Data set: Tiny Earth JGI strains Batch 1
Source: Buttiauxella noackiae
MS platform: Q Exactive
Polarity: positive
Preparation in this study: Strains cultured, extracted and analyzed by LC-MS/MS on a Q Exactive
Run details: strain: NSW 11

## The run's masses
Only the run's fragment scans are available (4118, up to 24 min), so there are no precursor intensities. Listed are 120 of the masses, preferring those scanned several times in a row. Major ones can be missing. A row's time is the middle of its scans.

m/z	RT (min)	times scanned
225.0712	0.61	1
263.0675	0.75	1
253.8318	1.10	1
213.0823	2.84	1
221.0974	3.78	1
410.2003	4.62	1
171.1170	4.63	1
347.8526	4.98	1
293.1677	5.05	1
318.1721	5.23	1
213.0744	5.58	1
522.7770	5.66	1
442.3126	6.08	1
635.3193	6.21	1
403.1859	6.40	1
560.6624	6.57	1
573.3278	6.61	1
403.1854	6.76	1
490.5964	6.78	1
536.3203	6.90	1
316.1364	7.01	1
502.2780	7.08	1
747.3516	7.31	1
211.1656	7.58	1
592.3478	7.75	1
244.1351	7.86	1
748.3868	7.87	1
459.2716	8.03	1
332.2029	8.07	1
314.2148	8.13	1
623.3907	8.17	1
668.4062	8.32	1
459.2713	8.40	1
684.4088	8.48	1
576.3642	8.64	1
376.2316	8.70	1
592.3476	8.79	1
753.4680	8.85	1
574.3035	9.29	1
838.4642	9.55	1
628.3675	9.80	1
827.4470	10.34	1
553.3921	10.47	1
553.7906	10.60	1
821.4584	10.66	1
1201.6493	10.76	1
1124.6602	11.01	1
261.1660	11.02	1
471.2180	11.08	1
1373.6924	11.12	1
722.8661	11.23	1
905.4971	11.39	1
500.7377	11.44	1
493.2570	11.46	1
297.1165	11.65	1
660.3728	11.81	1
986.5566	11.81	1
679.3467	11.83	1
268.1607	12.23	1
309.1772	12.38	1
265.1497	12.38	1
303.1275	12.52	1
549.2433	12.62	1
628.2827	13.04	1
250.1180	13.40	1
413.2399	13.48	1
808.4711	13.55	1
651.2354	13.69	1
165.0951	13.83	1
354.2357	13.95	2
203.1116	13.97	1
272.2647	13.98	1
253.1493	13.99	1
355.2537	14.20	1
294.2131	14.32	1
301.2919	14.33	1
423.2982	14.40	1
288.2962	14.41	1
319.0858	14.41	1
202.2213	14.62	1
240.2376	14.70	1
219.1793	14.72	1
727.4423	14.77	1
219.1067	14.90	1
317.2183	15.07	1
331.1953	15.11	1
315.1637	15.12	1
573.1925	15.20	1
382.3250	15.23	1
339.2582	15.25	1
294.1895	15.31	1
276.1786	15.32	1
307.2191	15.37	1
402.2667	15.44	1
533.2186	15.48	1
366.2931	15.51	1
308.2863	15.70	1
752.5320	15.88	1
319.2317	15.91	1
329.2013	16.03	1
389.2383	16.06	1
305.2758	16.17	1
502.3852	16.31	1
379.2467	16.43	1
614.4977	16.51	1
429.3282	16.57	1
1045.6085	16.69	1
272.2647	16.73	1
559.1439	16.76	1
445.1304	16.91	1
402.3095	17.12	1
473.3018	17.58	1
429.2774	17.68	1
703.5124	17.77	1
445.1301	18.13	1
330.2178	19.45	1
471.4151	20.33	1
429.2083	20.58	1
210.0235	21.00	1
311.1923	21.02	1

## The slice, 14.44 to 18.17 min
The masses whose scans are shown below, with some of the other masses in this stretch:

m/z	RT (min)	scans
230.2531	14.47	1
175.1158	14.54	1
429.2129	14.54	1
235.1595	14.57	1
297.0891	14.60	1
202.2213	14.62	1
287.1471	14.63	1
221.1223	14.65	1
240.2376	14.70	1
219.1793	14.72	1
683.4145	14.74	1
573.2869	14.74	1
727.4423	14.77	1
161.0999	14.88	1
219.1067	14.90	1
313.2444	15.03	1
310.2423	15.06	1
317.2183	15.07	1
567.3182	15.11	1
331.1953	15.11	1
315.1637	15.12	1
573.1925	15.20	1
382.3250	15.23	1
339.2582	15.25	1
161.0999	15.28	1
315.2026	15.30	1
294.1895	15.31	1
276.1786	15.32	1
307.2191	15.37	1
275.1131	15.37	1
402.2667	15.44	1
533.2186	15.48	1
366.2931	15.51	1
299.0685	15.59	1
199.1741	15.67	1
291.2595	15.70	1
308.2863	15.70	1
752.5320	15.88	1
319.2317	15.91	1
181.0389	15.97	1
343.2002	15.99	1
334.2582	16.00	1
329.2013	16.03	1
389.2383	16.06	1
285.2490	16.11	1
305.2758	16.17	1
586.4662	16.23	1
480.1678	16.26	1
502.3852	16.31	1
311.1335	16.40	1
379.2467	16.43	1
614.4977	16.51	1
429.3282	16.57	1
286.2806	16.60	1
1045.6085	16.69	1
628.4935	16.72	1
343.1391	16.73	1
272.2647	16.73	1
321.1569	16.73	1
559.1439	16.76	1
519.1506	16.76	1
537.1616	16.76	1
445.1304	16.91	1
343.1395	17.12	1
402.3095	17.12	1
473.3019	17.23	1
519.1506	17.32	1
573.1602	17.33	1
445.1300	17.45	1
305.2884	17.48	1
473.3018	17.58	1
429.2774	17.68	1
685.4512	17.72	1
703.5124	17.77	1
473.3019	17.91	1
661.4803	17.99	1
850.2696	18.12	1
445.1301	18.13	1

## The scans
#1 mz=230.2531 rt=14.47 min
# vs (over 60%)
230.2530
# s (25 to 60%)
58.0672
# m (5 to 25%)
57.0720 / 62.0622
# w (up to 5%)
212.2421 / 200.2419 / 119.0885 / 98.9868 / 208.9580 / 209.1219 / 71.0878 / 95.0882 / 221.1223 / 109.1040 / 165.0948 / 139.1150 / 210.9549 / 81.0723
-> Losses from the precursor: H2O to 212.2421, CH2O to 200.2419. Formula: undetermined. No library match.

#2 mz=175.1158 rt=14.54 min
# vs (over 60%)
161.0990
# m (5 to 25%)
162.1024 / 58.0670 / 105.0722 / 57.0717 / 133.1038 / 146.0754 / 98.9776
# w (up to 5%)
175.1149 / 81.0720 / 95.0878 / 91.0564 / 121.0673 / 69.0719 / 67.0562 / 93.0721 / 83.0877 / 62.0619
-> Ion formula probably C9H19OS+. This spectrum alone may not be enough to confirm it.

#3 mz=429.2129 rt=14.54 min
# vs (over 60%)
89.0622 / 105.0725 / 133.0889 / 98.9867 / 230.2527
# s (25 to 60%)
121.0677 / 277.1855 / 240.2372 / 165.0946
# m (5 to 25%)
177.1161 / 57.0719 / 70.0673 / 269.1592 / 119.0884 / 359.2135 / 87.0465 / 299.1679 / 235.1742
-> Ion formula probably C21H33O9+. Some main peaks are unassigned, so the spectrum may be mixed.

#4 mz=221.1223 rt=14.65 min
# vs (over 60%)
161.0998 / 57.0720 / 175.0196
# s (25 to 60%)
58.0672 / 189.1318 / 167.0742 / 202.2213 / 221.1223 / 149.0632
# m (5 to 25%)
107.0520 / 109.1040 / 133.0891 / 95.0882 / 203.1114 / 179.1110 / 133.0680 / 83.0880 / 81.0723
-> Losses from the precursor: H2O to 203.1114, C2H2O to 179.1110. Formula: undetermined. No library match.

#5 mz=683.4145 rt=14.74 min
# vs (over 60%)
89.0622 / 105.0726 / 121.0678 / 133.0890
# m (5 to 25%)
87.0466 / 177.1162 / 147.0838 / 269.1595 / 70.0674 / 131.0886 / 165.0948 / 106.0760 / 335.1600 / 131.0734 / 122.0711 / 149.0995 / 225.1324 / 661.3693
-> Ion formula probably C36H55N6O7+. This spectrum alone may not be enough to confirm it. Some main peaks are unassigned, so the spectrum may be mixed.

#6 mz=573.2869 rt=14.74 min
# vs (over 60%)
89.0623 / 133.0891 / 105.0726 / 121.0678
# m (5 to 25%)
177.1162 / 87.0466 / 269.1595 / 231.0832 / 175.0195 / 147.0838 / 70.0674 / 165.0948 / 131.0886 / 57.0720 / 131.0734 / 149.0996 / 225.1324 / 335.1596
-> Ion formula probably C30H46NaO7S+. Some main peaks are unassigned, so the spectrum may be mixed.

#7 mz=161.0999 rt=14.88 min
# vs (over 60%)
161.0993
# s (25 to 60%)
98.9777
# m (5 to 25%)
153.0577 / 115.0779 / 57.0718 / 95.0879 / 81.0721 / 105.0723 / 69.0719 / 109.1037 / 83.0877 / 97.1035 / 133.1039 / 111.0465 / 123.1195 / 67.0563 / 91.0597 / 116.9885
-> Ion formula probably C8H17OS+. This spectrum alone may not be enough to confirm it.

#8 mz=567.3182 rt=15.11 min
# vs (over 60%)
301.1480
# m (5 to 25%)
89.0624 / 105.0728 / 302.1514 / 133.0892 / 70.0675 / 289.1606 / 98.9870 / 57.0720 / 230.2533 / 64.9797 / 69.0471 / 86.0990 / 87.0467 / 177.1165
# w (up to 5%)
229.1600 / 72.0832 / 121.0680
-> Ion formula probably C25H52NaO10S+. This spectrum alone may not be enough to confirm it.
Peaks:
  98.9870 C2H4NaOS+
  105.0728 C5H13S+
  121.0680 C5H13OS+
  301.1480 C15H25O4S+
Ranked candidates for C25H52O10S [M+Na]+:
  CCCCCCCCCCCCCOCCOCCOCCOCCOCCOCCOS(=O)(=O)O: 0.34
  other: 0.66

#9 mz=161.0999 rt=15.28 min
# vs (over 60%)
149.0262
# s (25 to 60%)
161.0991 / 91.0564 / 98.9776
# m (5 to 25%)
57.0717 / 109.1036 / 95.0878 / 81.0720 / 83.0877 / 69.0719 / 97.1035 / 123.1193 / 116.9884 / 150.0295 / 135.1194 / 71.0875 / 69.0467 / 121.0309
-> Ion formula probably C8H17OS+. This spectrum alone may not be enough to confirm it. Some main peaks are unassigned, so the spectrum may be mixed.

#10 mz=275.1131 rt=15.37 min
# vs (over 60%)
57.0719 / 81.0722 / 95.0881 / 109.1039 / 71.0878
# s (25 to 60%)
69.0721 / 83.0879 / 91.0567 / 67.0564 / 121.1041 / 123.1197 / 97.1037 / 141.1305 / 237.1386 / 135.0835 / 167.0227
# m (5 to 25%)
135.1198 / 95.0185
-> Ion formula C12H19O7+; adduct and structure open. This ion alone may not settle the call. Some main peaks are unassigned, so the spectrum may be mixed.

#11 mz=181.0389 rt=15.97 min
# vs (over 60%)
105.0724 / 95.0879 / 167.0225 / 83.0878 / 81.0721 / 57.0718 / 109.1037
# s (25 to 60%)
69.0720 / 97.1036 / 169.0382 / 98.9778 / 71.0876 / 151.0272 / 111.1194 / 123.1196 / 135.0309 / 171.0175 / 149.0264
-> Losses from the precursor: CH2O to 151.0272. Formula: undetermined. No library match.

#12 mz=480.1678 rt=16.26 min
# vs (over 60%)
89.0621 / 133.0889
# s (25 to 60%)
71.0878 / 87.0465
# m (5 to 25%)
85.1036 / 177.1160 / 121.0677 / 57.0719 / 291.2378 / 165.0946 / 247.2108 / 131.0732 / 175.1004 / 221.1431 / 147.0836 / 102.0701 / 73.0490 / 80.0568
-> Ion formula probably C27H22N5O4+. Some main peaks are unassigned, so the spectrum may be mixed.

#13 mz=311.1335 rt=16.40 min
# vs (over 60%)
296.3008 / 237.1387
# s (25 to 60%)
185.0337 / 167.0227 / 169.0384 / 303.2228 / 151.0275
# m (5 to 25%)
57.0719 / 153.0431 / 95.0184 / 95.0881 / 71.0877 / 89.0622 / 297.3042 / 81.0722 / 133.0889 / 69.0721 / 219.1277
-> Ion formula probably C11H20N4NaO5+. This spectrum alone may not be enough to confirm it. Some main peaks are unassigned, so the spectrum may be mixed.

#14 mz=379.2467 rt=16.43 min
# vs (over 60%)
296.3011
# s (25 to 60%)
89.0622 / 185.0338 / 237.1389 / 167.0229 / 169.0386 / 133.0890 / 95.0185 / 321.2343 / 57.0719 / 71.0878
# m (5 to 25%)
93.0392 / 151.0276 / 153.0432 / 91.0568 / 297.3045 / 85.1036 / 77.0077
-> Ion formula probably C20H36NaO5+. This ion alone may not settle the call. Some main peaks are unassigned, so the spectrum may be mixed.

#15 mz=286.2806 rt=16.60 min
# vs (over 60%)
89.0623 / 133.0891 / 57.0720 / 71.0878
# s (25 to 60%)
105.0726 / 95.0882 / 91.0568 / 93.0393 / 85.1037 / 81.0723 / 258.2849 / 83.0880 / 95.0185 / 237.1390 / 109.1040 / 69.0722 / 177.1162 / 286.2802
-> Losses from the precursor: CO to 258.2849. Formula: undetermined. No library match.

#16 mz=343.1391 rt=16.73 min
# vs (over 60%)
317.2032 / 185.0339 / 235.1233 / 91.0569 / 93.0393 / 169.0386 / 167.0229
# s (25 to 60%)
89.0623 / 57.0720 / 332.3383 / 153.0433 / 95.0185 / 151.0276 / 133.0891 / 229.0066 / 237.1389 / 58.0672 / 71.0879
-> Ion formula probably C16H23O8+. Some main peaks are unassigned, so the spectrum may be mixed.

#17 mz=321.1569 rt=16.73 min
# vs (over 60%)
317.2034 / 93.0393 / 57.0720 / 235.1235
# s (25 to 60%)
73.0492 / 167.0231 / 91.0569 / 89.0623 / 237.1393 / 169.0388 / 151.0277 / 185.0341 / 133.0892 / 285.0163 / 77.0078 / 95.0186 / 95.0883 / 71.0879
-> Ion formula probably C15H21N4O4+. This spectrum alone may not be enough to confirm it. Some main peaks are unassigned, so the spectrum may be mixed.

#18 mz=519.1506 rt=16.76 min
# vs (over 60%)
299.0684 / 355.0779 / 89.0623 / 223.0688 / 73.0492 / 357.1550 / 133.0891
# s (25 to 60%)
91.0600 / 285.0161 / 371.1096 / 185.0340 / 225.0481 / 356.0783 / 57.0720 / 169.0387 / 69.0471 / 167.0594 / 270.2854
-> Likely calcium adduct ion: CaC16H34N3O11Cl+.

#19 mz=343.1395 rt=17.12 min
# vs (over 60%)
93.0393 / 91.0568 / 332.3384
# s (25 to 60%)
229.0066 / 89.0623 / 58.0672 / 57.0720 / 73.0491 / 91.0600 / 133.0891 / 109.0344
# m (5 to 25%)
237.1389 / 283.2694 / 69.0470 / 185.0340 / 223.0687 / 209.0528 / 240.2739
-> Ion formula probably C16H23O8+. Some main peaks are unassigned, so the spectrum may be mixed.

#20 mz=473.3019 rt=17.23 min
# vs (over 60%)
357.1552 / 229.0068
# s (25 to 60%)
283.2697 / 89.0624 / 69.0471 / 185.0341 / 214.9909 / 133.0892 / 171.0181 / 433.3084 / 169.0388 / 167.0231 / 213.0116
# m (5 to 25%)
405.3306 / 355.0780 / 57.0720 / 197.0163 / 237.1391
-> Ion formula probably C23H47NaO6P+.

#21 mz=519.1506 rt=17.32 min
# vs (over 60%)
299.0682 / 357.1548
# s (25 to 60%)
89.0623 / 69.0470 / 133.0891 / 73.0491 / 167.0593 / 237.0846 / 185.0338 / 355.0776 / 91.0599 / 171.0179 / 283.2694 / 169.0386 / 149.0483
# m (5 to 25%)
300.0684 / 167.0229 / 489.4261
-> Likely calcium adduct ion: CaC16H34N3O11Cl+.

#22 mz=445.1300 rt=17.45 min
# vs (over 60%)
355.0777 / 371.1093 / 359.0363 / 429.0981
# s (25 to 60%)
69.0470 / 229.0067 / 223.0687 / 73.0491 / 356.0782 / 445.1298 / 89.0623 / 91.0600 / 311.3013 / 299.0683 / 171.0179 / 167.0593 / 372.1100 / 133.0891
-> Likely metal adduct ion.

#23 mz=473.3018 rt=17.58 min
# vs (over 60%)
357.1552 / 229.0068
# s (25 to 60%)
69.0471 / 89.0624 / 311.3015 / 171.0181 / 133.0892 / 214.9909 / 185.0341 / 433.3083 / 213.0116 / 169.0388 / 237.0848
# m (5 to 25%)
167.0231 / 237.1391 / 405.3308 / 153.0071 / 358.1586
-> Ion formula probably C23H47NaO6P+.

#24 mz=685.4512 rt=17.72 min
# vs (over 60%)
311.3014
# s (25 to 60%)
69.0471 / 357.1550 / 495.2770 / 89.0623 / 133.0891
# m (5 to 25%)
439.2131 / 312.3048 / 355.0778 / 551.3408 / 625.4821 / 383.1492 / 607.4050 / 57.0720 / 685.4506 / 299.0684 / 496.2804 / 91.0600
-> Ion formula probably C33H61N6O9+. This spectrum alone may not be enough to confirm it.

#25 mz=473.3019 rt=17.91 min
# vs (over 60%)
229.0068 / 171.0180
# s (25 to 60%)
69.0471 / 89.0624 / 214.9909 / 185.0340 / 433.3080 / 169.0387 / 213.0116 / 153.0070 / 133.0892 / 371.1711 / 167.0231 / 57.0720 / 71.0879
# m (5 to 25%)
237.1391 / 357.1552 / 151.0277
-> Ion formula probably C23H47NaO6P+.

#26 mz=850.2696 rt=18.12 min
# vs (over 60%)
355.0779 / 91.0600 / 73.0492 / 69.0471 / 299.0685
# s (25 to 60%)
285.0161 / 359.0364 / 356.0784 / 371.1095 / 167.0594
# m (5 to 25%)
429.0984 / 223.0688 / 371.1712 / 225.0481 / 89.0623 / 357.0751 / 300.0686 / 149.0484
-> Likely siloxane background ion.

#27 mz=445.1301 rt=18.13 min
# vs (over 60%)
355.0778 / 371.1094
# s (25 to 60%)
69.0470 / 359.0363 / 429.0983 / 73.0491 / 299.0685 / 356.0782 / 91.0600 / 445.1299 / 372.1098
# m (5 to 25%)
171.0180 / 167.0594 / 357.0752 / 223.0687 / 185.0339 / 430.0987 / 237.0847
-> Likely metal adduct ion.

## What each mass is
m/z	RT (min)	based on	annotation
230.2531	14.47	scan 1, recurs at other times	no label (perhaps background, or a peak's tail)
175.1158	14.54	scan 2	tentatively C9H19OS+
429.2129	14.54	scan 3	tentatively C21H33O9+ (the spectrum may be mixed)
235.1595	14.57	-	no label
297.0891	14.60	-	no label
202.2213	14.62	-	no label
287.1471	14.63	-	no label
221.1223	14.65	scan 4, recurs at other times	no label (perhaps background, or a peak's tail)
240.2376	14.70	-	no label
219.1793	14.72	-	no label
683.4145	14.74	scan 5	tentatively C36H55N6O7+ (the spectrum may be mixed)
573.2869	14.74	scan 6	tentatively C30H46NaO7S+ (the spectrum may be mixed)
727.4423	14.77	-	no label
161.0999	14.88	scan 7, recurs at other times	tentatively C8H17OS+ (perhaps background, or a peak's tail)
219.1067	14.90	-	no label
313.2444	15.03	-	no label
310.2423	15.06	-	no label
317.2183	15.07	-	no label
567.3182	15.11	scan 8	tentatively C25H52NaO10S+
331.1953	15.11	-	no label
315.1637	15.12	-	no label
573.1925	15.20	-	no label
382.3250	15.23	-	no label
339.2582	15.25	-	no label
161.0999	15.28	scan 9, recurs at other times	tentatively C8H17OS+ (the spectrum may be mixed) (perhaps background, or a peak's tail)
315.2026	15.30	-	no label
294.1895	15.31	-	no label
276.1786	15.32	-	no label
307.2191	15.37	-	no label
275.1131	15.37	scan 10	probably C12H19O7+ (the spectrum may be mixed)
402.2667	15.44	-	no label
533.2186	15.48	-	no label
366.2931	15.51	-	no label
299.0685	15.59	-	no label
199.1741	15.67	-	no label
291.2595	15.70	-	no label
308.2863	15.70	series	probably an ethoxylated polymer, in a series with steps of C2H4O
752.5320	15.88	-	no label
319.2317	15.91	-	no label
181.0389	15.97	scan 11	no label
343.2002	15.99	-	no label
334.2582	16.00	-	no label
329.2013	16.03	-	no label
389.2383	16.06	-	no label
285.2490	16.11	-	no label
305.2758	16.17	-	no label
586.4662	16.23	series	probably an ethoxylated polymer, in a series with steps of C2H4O
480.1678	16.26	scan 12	tentatively C27H22N5O4+ (the spectrum may be mixed)
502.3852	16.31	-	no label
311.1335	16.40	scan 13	tentatively C11H20N4NaO5+ (the spectrum may be mixed)
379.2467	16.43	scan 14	tentatively C20H36NaO5+ (the spectrum may be mixed)
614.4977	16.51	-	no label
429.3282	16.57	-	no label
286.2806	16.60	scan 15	no label
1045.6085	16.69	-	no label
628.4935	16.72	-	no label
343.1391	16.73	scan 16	tentatively C16H23O8+ (the spectrum may be mixed)
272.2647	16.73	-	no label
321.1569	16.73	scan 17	tentatively C15H21N4O4+ (the spectrum may be mixed)
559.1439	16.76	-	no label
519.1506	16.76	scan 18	probably a calcium adduct ion
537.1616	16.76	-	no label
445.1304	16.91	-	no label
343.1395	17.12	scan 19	tentatively C16H23O8+ (the spectrum may be mixed)
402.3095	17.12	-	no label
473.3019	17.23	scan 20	tentatively C23H47NaO6P+
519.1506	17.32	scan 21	probably a calcium adduct ion
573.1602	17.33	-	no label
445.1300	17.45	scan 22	probably a metal adduct ion
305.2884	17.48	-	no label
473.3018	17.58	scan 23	tentatively C23H47NaO6P+
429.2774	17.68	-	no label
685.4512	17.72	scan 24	tentatively C33H61N6O9+
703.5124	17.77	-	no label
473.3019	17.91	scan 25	tentatively C23H47NaO6P+
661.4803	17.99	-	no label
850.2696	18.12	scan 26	probably a siloxane background ion
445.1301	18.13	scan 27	probably a metal adduct ion